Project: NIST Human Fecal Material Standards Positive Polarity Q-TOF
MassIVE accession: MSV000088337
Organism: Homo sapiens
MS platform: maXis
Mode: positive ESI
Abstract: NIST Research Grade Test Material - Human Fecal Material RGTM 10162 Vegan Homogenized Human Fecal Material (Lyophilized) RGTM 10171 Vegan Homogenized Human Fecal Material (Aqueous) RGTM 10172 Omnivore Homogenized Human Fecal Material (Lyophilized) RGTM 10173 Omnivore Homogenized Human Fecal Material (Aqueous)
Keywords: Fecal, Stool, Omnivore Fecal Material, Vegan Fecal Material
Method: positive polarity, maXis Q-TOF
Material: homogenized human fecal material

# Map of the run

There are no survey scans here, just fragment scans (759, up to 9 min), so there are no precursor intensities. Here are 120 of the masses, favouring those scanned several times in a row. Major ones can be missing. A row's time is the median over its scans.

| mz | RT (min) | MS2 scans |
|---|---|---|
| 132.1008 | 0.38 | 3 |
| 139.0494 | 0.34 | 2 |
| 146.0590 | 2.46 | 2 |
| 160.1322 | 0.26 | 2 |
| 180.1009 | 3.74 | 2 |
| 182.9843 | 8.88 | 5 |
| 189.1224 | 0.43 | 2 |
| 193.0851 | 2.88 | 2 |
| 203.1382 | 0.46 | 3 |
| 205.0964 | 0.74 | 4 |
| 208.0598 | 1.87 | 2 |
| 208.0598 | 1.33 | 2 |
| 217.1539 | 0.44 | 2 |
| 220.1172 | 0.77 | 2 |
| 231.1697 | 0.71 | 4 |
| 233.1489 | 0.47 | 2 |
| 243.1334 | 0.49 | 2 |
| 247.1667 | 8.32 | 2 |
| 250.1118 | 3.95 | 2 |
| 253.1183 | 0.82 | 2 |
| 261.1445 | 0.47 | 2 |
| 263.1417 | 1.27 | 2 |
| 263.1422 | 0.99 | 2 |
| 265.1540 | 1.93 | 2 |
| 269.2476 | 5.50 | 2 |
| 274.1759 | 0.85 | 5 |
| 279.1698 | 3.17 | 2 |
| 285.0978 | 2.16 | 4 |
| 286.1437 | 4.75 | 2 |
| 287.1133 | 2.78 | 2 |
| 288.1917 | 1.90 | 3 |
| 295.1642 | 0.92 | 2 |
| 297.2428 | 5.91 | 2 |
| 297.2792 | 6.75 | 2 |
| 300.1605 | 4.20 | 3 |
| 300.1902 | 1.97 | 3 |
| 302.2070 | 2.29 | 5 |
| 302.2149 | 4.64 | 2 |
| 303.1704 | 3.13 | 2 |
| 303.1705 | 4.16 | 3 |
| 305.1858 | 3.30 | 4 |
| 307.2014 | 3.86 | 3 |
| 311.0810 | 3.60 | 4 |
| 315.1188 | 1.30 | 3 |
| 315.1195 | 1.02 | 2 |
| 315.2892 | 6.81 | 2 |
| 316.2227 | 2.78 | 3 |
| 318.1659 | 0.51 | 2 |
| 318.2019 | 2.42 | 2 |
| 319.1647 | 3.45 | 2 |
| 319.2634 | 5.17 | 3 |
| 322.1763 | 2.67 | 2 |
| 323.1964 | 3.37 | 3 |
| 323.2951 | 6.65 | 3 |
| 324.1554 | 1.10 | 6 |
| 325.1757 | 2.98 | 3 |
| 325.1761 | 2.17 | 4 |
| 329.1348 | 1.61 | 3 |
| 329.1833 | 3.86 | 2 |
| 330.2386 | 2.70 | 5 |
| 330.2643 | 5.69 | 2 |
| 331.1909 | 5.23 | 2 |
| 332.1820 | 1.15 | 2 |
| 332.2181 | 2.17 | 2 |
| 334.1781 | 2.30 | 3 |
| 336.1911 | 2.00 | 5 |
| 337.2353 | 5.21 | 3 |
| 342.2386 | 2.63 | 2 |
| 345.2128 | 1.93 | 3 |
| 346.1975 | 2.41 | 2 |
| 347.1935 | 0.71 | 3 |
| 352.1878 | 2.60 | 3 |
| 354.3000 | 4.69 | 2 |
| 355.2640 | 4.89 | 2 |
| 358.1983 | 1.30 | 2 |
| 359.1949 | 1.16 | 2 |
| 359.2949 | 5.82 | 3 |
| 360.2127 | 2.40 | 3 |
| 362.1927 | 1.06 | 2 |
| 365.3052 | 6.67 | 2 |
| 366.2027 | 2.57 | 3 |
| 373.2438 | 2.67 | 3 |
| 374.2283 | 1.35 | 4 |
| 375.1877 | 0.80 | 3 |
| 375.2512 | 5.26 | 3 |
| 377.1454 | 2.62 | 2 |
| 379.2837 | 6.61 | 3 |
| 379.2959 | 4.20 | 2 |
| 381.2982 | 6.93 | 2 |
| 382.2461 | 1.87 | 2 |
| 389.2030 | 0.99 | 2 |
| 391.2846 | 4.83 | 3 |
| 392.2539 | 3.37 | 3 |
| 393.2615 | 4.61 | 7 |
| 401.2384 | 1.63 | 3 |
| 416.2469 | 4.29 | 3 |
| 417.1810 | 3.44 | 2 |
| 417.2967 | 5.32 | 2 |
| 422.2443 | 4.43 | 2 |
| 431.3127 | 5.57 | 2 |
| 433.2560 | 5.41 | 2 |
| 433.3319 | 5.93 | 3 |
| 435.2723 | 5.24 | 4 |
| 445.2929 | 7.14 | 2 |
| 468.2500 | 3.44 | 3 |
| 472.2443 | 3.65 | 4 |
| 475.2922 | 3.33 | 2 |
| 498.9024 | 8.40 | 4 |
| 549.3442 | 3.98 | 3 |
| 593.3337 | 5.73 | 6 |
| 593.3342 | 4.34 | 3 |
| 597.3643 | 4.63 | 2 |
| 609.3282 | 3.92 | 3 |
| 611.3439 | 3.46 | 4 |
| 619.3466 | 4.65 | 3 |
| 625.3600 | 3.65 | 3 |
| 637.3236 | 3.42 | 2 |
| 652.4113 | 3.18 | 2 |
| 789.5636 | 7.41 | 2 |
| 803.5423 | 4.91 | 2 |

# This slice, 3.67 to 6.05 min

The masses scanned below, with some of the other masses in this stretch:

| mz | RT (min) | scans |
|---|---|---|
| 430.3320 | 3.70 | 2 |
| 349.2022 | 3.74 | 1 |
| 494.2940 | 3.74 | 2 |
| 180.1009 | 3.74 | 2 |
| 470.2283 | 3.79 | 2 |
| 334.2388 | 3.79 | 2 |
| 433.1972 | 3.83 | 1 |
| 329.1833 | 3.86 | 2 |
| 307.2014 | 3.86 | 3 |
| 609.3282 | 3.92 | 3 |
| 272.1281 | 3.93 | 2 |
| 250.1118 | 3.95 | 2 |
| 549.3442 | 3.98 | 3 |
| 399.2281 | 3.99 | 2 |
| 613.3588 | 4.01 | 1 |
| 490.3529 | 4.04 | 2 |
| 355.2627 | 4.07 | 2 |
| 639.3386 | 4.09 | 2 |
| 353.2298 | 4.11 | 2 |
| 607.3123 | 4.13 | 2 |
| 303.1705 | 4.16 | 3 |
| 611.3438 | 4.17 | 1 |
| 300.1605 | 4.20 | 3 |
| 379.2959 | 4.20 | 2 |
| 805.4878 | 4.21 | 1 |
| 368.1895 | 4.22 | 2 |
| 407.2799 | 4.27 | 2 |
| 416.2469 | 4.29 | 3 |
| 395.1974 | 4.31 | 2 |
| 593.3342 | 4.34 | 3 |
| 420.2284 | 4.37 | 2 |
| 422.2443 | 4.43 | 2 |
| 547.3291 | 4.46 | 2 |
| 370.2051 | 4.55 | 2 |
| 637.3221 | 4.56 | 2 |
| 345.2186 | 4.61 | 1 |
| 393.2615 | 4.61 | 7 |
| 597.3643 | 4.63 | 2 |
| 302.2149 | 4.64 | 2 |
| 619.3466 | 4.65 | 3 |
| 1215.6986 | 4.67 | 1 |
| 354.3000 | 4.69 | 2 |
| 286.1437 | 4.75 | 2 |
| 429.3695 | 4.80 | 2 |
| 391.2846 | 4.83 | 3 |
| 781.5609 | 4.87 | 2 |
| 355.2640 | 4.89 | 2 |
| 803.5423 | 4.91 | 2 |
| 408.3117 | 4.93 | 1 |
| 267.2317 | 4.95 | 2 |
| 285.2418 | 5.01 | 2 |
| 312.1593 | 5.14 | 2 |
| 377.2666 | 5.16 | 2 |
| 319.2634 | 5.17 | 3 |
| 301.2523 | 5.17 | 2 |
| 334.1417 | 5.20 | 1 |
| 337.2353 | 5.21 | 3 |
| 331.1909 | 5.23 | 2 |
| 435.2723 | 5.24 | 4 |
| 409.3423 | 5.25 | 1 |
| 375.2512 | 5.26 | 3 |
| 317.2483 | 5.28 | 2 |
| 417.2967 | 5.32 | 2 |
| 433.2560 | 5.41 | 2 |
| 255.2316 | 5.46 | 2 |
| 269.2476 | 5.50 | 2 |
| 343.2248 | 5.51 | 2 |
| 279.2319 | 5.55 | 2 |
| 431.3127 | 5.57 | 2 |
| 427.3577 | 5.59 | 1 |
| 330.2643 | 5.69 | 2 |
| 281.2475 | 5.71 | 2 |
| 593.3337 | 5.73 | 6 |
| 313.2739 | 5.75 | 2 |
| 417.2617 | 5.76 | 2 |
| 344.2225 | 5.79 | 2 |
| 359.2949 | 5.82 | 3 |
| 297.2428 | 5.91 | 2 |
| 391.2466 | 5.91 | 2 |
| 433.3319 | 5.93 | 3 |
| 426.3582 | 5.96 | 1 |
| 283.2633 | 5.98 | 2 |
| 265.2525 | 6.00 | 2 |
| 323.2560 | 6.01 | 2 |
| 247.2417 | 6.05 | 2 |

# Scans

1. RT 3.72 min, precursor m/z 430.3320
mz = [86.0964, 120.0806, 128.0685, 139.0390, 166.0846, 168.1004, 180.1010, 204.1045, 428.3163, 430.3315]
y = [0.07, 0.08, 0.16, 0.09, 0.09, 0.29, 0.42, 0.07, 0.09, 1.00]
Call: Ion formula probably C27H44NO3+.
Peak assignments: m/z 430.3315 C27H44NO3+ precursor; m/z 180.1010 C10H14NO2+; m/z 168.1004 C9H14NO2+; m/z 166.0846 C9H12NO2+; m/z 139.0390 C7H7O3+; m/z 128.0685 C6H10NO2+; m/z 86.0964 C5H12N+

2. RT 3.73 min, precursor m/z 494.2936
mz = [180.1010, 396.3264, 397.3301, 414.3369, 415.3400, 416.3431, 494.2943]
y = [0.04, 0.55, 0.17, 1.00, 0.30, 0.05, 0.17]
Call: The ion is C27H44NO5S+.

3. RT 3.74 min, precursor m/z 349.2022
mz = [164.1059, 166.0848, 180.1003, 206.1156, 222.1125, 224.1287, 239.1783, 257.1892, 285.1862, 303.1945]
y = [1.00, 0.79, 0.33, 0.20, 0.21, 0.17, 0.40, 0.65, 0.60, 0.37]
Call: C20H29O5+; most likely C20H28O5 as [M+H]+. No structure assigned.

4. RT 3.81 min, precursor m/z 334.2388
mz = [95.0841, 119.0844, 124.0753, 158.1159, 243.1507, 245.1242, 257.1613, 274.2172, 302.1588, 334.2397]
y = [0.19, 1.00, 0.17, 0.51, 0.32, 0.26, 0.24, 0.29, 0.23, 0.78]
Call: Losses from the precursor: C2H4O2 to 274.2172. By mass alone: 124.0753 C7H10NO+, 119.0844 C9H11+.

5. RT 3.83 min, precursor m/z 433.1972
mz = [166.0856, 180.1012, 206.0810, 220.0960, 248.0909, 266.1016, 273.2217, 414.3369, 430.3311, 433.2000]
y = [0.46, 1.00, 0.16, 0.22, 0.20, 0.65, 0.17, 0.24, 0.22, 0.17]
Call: Candidate ion formulas, none certain: C19H33N2O7S+, score 0.12.

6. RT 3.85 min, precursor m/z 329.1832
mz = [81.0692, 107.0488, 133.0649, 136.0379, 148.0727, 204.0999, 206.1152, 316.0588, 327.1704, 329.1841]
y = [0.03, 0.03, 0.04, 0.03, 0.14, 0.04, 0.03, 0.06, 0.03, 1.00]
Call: By mass alone: 81.0692 C6H9+.

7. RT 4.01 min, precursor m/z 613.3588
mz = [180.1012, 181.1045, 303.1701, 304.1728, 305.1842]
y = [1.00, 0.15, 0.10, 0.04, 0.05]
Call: Ion formula probably C33H49N4O7+.
Peak assignments: m/z 305.1842 C17H25N2O3+; m/z 180.1012 C10H14NO2+

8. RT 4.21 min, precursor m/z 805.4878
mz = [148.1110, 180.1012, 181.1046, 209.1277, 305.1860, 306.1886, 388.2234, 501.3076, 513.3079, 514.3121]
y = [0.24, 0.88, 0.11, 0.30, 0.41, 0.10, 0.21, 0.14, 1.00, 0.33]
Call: By mass alone: 148.1110 C10H14N+.

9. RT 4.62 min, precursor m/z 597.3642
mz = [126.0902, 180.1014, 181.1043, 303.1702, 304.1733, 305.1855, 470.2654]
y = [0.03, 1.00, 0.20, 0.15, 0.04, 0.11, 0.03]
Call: [M+H]+ of C33H48N4O6, probably Stercobilinogen, CCC1C(=O)NC(Cc2[nH]c(Cc3[nH]c(CC4NC(=O)C(C)C4CC)c(C)c3CCC(=O)O)c(CCC(=O)O)c2C)C1C. Class: Tetrapyrroles and derivatives.
Chance of each structure for C33H48N4O6 [M+H]+: 0.71 Stercobilinogen, CCC1C(=O)NC(Cc2[nH]c(Cc3[nH]c(CC4NC(=O)C(C)C4CC)c(C)c3CCC(=O)O)c(CCC(=O)O)c2C)C1C; 0.29 something else
Peak assignments: m/z 180.1014 C10H14NO2+

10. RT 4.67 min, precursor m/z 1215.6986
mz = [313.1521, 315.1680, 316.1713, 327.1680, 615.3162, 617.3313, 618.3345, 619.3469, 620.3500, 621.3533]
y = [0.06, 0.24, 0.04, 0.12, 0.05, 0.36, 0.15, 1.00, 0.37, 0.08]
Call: Comes out with scan 9, and the two masses fit one molecule, C33H48N4O6, as [M+H]+ there and [2M+Na]+ here. So this ion is probably C66H96N8NaO12+.

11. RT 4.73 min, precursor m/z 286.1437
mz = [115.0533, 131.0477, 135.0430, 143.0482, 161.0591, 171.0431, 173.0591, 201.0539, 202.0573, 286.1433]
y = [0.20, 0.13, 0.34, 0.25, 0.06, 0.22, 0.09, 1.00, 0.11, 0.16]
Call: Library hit: Piperine; C17H19NO3; [M+H]+; O=C(C=CC=Cc1ccc2c(c1)OCO2)N1CCCCC1. Compound class: Alkaloids and derivatives.
Peak assignments: m/z 286.1433 C17H20NO3+ precursor; m/z 201.0539 C12H9O3+ (piece *C(=O)C=CC=Cc1ccc2c(c1)OCO2); m/z 173.0591 C11H9O2+ (piece *C=CC=Cc1ccc2c(c1)OCO2); m/z 171.0431 C11H7O2+; m/z 143.0482 C10H7O+; m/z 135.0430 C8H7O2+; m/z 115.0533 C9H7+

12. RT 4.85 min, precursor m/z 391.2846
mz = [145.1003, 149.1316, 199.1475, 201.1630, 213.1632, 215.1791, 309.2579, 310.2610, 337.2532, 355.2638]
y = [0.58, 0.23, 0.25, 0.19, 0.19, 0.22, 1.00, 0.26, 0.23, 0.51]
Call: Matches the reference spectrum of 12-Ketolithocholic acid. Formula C24H38O4, ion [M+H]+, structure CC(CCC(=O)O)C1CCC2C3CCC4CC(O)CCC4(C)C3CC(=O)C12C. Compound class: Lipids and lipid-like molecules / Steroids and steroid derivatives.
Peak assignments: m/z 215.1791 C16H23+; m/z 213.1632 C16H21+; m/z 201.1630 C15H21+; m/z 199.1475 C15H19+; m/z 149.1316 C11H17+; m/z 145.1003 C11H13+

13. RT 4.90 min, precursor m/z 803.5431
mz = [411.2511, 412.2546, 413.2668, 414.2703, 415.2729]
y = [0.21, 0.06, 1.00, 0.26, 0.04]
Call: Comes out with scan 12, and together they fit one molecule, C24H38O4, as [M+H]+ there and [2M+Na]+ here. So this ion is probably C48H76NaO8+.
Peak assignments: m/z 413.2668 C26H37O4+; m/z 411.2511 C26H35O4+

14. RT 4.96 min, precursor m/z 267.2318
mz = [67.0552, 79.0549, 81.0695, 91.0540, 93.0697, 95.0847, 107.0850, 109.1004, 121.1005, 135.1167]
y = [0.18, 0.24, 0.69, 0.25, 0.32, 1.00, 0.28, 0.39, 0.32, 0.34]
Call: The ion is C17H31O2+.
Peak assignments: m/z 135.1167 C10H15+; m/z 121.1005 C9H13+; m/z 109.1004 C8H13+; m/z 107.0850 C8H11+; m/z 95.0847 C7H11+; m/z 93.0697 C7H9+; m/z 91.0540 C7H7+; m/z 81.0695 C6H9+

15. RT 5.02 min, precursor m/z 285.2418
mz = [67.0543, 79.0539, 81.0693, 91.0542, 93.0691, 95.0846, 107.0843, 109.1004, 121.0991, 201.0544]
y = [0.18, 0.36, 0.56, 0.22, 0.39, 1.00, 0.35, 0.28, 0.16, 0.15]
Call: The ion is C17H33O3+.
Peak assignments: m/z 109.1004 C8H13+; m/z 107.0843 C8H11+; m/z 95.0846 C7H11+; m/z 93.0691 C7H9+; m/z 91.0542 C7H7+; m/z 81.0693 C6H9+; m/z 79.0539 C6H7+; m/z 67.0543 C5H7+

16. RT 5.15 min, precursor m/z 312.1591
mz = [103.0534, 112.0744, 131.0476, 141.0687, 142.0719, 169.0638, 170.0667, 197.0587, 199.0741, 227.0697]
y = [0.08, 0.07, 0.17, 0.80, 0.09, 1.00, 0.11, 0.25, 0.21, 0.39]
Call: The ion is C19H22NO3+. Class: Benzodioxoles.
Peak assignments: m/z 227.0697 C14H11O3+ (C5H11N lost); m/z 199.0741 C13H11O2+; m/z 197.0587 C13H9O2+; m/z 169.0638 C12H9O+; m/z 141.0687 C11H9+; m/z 131.0476 C9H7O+; m/z 112.0744 C6H10NO+; m/z 103.0534 C8H7+

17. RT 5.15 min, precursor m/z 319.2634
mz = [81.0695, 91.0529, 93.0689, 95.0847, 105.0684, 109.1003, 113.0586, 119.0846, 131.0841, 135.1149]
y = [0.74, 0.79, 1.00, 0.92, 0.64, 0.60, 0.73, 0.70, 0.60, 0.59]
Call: The ion is C21H35O2+.
Peak assignments: m/z 135.1149 C10H15+; m/z 131.0841 C10H11+; m/z 119.0846 C9H11+; m/z 113.0586 C6H9O2+; m/z 109.1003 C8H13+; m/z 105.0684 C8H9+; m/z 95.0847 C7H11+; m/z 93.0689 C7H9+; m/z 91.0529 C7H7+; m/z 81.0695 C6H9+

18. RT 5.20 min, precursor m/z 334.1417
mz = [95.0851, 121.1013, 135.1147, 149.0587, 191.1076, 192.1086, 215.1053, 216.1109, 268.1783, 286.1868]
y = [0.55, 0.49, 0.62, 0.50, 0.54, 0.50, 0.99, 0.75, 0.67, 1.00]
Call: Ion formula probably C19H21NNaO3+. This ion alone may not settle the call.

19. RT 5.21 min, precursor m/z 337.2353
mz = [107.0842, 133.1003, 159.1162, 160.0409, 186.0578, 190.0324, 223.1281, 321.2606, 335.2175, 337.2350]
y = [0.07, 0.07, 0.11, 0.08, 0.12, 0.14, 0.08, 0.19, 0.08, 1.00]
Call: Ion formula probably C20H33O4+. A better scan would help confirm this.

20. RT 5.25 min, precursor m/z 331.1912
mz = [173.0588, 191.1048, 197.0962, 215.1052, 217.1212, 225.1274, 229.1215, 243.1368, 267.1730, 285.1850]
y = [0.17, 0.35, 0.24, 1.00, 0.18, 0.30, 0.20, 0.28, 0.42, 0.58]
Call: [M+H]+ of C20H26O4. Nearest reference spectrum carnosol, CC(C)c1cc2c(c(O)c1O)C13CCCC(C)(C)C1CC2OC3=O; the fit is partial, so an isomer is as likely.
Peak assignments: m/z 285.1850 C19H25O2+ (CH2O2 lost); m/z 267.1730 C19H23O+ (CH2O2 + H2O lost); m/z 243.1368 C16H19O2+ (C4H8O2 lost); m/z 229.1215 C15H17O2+; m/z 225.1274 C16H17O+; m/z 217.1212 C14H17O2+; m/z 215.1052 C14H15O2+; m/z 197.0962 C14H13O+; m/z 191.1048 C12H15O2+; m/z 173.0588 C11H9O2+

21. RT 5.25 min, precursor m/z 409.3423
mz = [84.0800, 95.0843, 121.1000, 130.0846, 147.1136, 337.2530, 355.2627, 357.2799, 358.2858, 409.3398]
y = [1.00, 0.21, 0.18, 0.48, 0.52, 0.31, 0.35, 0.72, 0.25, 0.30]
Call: Tentatively the lipid FA 18:2 amide of lysine (C24H44N2O3, [M+H]+).
Peak assignments: m/z 130.0846 C6H12NO2+; m/z 121.1000 C9H13+; m/z 95.0843 C7H11+; m/z 84.0800 C5H10N+

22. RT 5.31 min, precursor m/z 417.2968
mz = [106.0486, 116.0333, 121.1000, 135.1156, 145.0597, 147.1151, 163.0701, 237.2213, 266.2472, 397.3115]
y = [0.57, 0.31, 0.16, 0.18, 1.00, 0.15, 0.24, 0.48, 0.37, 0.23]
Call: C21H41N2O6+; most likely C21H40N2O6 as [M+H]+. No structure assigned.
Chance of each structure for C21H40N2O6 [M+H]+: 0.13 CCCCCCCCCCCCCC(O)CC(=O)NCC(=O)NC(CO)C(=O)O (in silico); 0.07 CC(C)CCCCCCCCCCC(O)CC(=O)NCC(=O)NC(CO)C(=O)O (in silico); 0.80 something else
Peak assignments: m/z 266.2472 C17H32NO+; m/z 237.2213 C16H29O+; m/z 163.0701 C5H11N2O4+; m/z 147.1151 C11H15+; m/z 145.0597 C5H9N2O3+; m/z 135.1156 C10H15+; m/z 121.1000 C9H13+; m/z 116.0333 C4H6NO3+; m/z 106.0486 C3H8NO3+

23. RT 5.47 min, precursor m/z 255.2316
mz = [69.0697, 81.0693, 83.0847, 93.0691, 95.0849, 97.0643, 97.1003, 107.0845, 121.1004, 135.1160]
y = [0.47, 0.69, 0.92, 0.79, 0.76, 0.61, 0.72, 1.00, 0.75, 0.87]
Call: The ion is C16H31O2+. Class: Fatty Acyls.
Peak assignments: m/z 135.1160 C10H15+; m/z 121.1004 C9H13+; m/z 107.0845 C8H11+; m/z 97.1003 C7H13+; m/z 97.0643 C6H9O+; m/z 95.0849 C7H11+; m/z 93.0691 C7H9+; m/z 83.0847 C6H11+; m/z 81.0693 C6H9+; m/z 69.0697 C5H9+

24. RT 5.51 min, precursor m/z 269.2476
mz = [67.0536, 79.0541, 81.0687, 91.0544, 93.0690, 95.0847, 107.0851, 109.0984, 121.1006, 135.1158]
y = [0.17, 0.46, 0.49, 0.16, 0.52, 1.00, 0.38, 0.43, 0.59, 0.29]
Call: The ion is C17H33O2+.
Peak assignments: m/z 135.1158 C10H15+; m/z 121.1006 C9H13+; m/z 107.0851 C8H11+; m/z 95.0847 C7H11+; m/z 93.0690 C7H9+; m/z 91.0544 C7H7+; m/z 81.0687 C6H9+; m/z 79.0541 C6H7+; m/z 67.0536 C5H7+

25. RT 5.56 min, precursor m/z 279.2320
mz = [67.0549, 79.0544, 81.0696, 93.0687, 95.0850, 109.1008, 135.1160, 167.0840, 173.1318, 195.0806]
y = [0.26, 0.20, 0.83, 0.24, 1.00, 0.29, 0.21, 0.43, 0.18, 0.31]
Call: The ion is C18H31O2+.
Peak assignments: m/z 135.1160 C10H15+; m/z 109.1008 C8H13+; m/z 95.0850 C7H11+; m/z 93.0687 C7H9+; m/z 81.0696 C6H9+; m/z 79.0544 C6H7+; m/z 67.0549 C5H7+

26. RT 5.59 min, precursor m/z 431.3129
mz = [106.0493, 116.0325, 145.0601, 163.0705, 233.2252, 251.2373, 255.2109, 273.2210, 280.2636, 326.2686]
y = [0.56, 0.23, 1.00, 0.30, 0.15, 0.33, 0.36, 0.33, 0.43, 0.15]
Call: C22H43N2O6+; most likely C22H42N2O6 as [M+H]+. No structure assigned.
Peak assignments: m/z 326.2686 C19H36NO3+; m/z 273.2210 C19H29O+; m/z 233.2252 C17H29+; m/z 163.0705 C5H11N2O4+; m/z 145.0601 C5H9N2O3+; m/z 116.0325 C4H6NO3+; m/z 106.0493 C3H8NO3+

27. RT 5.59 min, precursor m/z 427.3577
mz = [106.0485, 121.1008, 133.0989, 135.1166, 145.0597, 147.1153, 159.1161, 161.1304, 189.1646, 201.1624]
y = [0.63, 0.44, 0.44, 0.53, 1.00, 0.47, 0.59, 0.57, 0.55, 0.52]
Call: The ion is C29H47O2+. Class: Prenol lipids. A better scan would help confirm this.
Peak assignments: m/z 201.1624 C15H21+; m/z 161.1304 C12H17+; m/z 159.1161 C12H15+; m/z 147.1153 C11H15+; m/z 135.1166 C10H15+; m/z 121.1008 C9H13+

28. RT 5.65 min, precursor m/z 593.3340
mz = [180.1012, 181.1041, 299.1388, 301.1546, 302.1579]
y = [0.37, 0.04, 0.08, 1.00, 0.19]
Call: The ion is C33H45N4O6+. Class: Tetrapyrroles and derivatives.
Peak assignments: m/z 180.1012 C10H14NO2+

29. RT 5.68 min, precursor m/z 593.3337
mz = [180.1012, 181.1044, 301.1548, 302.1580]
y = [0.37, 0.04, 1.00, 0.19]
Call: The ion is C33H45N4O6+. Class: Tetrapyrroles and derivatives.
Peak assignments: m/z 180.1012 C10H14NO2+

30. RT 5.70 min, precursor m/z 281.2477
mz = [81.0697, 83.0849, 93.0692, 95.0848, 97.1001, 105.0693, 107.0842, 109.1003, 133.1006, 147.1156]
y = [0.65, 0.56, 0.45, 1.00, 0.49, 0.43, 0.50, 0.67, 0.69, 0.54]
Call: The ion is C18H33O2+. Class: Fatty Acyls.
Peak assignments: m/z 147.1156 C11H15+; m/z 133.1006 C10H13+; m/z 109.1003 C8H13+; m/z 107.0842 C8H11+; m/z 105.0693 C8H9+; m/z 97.1001 C7H13+; m/z 95.0848 C7H11+; m/z 93.0692 C7H9+; m/z 83.0849 C6H11+; m/z 81.0697 C6H9+

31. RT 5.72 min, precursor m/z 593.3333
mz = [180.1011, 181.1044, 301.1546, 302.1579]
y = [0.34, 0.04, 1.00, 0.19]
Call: The ion is C33H45N4O6+.
Peak assignments: m/z 180.1011 C10H14NO2+

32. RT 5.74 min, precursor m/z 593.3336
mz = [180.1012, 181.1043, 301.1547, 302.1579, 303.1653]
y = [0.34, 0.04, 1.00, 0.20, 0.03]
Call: The ion is C33H45N4O6+.
Peak assignments: m/z 180.1012 C10H14NO2+

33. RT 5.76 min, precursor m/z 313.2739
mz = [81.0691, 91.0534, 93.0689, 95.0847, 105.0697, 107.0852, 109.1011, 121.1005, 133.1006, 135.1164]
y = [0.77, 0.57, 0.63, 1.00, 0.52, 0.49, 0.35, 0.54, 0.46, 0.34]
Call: C19H37O3+; most likely C19H36O3 as [M+H]+. No structure assigned.
Peak assignments: m/z 135.1164 C10H15+; m/z 133.1006 C10H13+; m/z 121.1005 C9H13+; m/z 109.1011 C8H13+; m/z 107.0852 C8H11+; m/z 105.0697 C8H9+; m/z 95.0847 C7H11+; m/z 93.0689 C7H9+; m/z 91.0534 C7H7+; m/z 81.0691 C6H9+

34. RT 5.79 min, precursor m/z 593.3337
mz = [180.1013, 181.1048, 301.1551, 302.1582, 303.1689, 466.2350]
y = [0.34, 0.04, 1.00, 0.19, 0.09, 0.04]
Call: C33H45N4O6+; most likely C33H44N4O6 as [M+H]+. No structure assigned. Class: Tetrapyrroles and derivatives.
Chance of each structure for C33H44N4O6 [M+H]+: 0.45 Urobilinogen, CCC1=C(C)C(Cc2[nH]c(Cc3[nH]c(CC4NC(=O)C(C)=C4CC)c(C)c3CCC(=O)O)c(CCC(=O)O)c2C)NC1=O; 0.55 something else
Peak assignments: m/z 466.2350 C31H32NO3+; m/z 303.1689 C17H23N2O3+; m/z 180.1013 C10H14NO2+

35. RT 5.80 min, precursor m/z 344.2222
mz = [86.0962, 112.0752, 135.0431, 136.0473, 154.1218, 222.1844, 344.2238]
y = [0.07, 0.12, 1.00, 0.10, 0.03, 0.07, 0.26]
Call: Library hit: Piperolein B; C21H29NO3; [M+H]+; O=C(CCCCCCC=Cc1ccc2c(c1)OCO2)N1CCCCC1.
Peak assignments: m/z 222.1844 C14H24NO+ (piece *C=CCCCCCCC(=O)N1CCCCC1); m/z 154.1218 C9H16NO+ (piece *CCCC(=O)N1CCCCC1); m/z 135.0431 C8H7O2+; m/z 112.0752 C6H10NO+ (piece *C(=O)N1CCCCC1); m/z 86.0962 C5H12N+ (piece *N1CCCCC1)

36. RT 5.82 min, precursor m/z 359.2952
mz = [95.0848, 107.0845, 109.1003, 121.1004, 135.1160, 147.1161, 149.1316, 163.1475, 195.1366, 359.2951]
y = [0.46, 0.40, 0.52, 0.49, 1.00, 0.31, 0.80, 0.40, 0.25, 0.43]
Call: The ion is C24H39O2+.
Peak assignments: m/z 359.2951 C24H39O2+ precursor; m/z 195.1366 C12H19O2+; m/z 163.1475 C12H19+; m/z 149.1316 C11H17+; m/z 147.1161 C11H15+; m/z 135.1160 C10H15+; m/z 121.1004 C9H13+; m/z 109.1003 C8H13+; m/z 107.0845 C8H11+; m/z 95.0848 C7H11+

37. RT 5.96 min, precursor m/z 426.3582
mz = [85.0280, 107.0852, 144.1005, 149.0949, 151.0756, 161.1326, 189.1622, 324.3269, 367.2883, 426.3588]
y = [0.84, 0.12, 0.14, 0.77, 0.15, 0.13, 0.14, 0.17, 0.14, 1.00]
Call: Candidate ion formulas, none certain: C25H48NO4+, score 0.77. Top candidate: [M+H]+ of C25H47NO4. Under C25H48NO4+: assigned ions: 189.1622 C14H21+, 149.0949 C10H13O+, 144.1005 C7H14NO2+, 107.0852 C8H11+, 85.0280 C4H5O2+.

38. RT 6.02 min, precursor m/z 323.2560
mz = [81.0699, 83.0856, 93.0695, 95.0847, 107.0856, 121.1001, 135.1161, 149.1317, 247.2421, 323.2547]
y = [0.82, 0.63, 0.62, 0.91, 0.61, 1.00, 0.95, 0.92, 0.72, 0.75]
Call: Ion formula probably C20H35O3+.
Peak assignments: m/z 323.2547 C20H35O3+ precursor; m/z 247.2421 C18H31+ (C2H4O3 lost); m/z 149.1317 C11H17+; m/z 135.1161 C10H15+; m/z 121.1001 C9H13+; m/z 107.0856 C8H11+; m/z 95.0847 C7H11+; m/z 93.0695 C7H9+; m/z 83.0856 C6H11+; m/z 81.0699 C6H9+

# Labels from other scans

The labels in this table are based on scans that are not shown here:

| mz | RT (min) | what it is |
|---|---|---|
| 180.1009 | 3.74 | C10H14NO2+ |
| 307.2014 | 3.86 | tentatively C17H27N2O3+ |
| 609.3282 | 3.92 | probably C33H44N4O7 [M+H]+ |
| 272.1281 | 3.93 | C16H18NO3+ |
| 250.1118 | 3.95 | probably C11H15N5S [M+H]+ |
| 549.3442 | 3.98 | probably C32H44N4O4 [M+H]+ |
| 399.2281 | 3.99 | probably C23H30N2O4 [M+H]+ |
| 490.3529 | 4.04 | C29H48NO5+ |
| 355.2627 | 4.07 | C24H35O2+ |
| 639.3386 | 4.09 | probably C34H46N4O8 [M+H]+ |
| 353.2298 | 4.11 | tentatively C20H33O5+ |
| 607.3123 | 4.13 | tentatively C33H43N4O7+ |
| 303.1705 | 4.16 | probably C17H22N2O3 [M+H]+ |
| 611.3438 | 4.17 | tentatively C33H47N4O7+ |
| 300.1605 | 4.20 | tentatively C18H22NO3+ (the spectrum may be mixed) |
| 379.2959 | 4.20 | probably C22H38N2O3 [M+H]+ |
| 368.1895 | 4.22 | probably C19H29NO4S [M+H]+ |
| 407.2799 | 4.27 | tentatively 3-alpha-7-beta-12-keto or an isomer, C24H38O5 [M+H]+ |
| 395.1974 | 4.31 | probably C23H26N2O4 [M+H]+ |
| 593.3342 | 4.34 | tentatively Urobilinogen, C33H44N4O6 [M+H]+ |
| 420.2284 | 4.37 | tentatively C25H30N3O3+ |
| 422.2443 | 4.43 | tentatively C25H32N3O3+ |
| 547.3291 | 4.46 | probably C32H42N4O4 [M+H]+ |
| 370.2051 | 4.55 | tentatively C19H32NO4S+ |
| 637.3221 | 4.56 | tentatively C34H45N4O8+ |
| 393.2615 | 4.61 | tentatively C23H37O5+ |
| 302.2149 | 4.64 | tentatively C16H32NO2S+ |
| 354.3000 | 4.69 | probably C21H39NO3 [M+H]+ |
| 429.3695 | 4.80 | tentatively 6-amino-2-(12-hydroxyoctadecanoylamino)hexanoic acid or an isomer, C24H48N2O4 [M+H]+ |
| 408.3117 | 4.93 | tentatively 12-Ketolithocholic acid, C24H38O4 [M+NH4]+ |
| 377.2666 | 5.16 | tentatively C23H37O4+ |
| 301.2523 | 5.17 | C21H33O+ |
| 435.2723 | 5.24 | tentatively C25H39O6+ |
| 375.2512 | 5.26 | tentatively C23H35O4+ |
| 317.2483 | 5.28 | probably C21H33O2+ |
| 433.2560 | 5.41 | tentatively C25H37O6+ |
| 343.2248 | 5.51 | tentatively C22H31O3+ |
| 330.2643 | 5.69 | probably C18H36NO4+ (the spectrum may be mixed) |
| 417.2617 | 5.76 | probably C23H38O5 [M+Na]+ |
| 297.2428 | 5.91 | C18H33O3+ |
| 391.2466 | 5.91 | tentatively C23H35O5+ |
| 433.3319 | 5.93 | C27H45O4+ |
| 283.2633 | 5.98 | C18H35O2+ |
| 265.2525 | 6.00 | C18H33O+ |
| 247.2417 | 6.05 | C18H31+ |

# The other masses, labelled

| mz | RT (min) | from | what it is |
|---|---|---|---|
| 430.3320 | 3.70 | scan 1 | tentatively C27H44NO3+ |
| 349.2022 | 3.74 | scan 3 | probably C20H28O5 [M+H]+ |
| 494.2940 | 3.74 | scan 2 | probably C27H44NO5S+ |
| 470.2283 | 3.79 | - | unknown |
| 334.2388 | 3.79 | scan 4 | unknown |
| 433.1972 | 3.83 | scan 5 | unknown |
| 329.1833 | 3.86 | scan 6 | unknown |
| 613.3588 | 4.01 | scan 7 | tentatively C33H49N4O7+ |
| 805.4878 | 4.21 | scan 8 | unknown |
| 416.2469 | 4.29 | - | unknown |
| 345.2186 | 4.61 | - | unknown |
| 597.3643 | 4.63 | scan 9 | likely Stercobilinogen, C33H48N4O6 [M+H]+ |
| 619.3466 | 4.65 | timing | probably [M+Na]+ of the molecule that gives 597.3643 (likely Stercobilinogen) |
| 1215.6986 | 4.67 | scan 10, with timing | probably [2M+Na]+ of the molecule that gives 597.3643 (likely Stercobilinogen) |
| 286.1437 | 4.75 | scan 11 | putatively Piperine, C17H19NO3 [M+H]+ |
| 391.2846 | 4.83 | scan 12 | putatively 12-Ketolithocholic acid, C24H38O4 [M+H]+ |
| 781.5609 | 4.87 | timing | probably [2M+H]+ of the molecule that gives 391.2846 (putatively 12-Ketolithocholic acid) |
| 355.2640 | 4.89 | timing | probably [M+H-2H2O]+ of the molecule that gives 391.2846 (putatively 12-Ketolithocholic acid) |
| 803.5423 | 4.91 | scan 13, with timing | probably [2M+Na]+ of the molecule that gives 391.2846 (putatively 12-Ketolithocholic acid) |
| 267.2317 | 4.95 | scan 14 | C17H31O2+ |
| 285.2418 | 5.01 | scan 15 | C17H33O3+ |
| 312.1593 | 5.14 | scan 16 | C19H22NO3+ |
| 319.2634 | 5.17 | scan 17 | C21H35O2+ |
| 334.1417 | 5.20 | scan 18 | tentatively C19H21NNaO3+ |
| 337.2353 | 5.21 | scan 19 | tentatively C20H33O4+ |
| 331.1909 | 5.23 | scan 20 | tentatively carnosol or an isomer, C20H26O4 [M+H]+ |
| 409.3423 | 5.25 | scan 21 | tentatively FA 18:2 amide of lysine, C24H44N2O3 [M+H]+ |
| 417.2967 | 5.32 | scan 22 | probably C21H40N2O6 [M+H]+ |
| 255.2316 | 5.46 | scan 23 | C16H31O2+ |
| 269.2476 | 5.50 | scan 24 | C17H33O2+ |
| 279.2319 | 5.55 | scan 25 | C18H31O2+ |
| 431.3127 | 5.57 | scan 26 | probably C22H42N2O6 [M+H]+ |
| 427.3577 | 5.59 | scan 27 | probably C29H47O2+ |
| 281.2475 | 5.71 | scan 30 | C18H33O2+ |
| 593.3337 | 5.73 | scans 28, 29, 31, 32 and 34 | probably C33H44N4O6 [M+H]+ |
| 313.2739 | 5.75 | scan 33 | probably C19H36O3 [M+H]+ |
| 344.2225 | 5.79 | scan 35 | putatively Piperolein B, C21H29NO3 [M+H]+ |
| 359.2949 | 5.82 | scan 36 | C24H39O2+ |
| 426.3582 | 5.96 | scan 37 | unknown |
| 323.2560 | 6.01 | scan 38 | tentatively C20H35O3+ |

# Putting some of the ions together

- At 4.63 min, 3 masses probably come from one molecule, likely Stercobilinogen (C33H48N4O6): 597.3643 [M+H]+, 619.3466 [M+Na]+ and 1215.6986 [2M+Na]+.
- At 4.83 min, 4 masses probably come from one molecule, putatively 12-Ketolithocholic acid (C24H38O4): 391.2846 [M+H]+, 355.2640 [M+H-2H2O]+, 781.5609 [2M+H]+ and 803.5423 [2M+Na]+.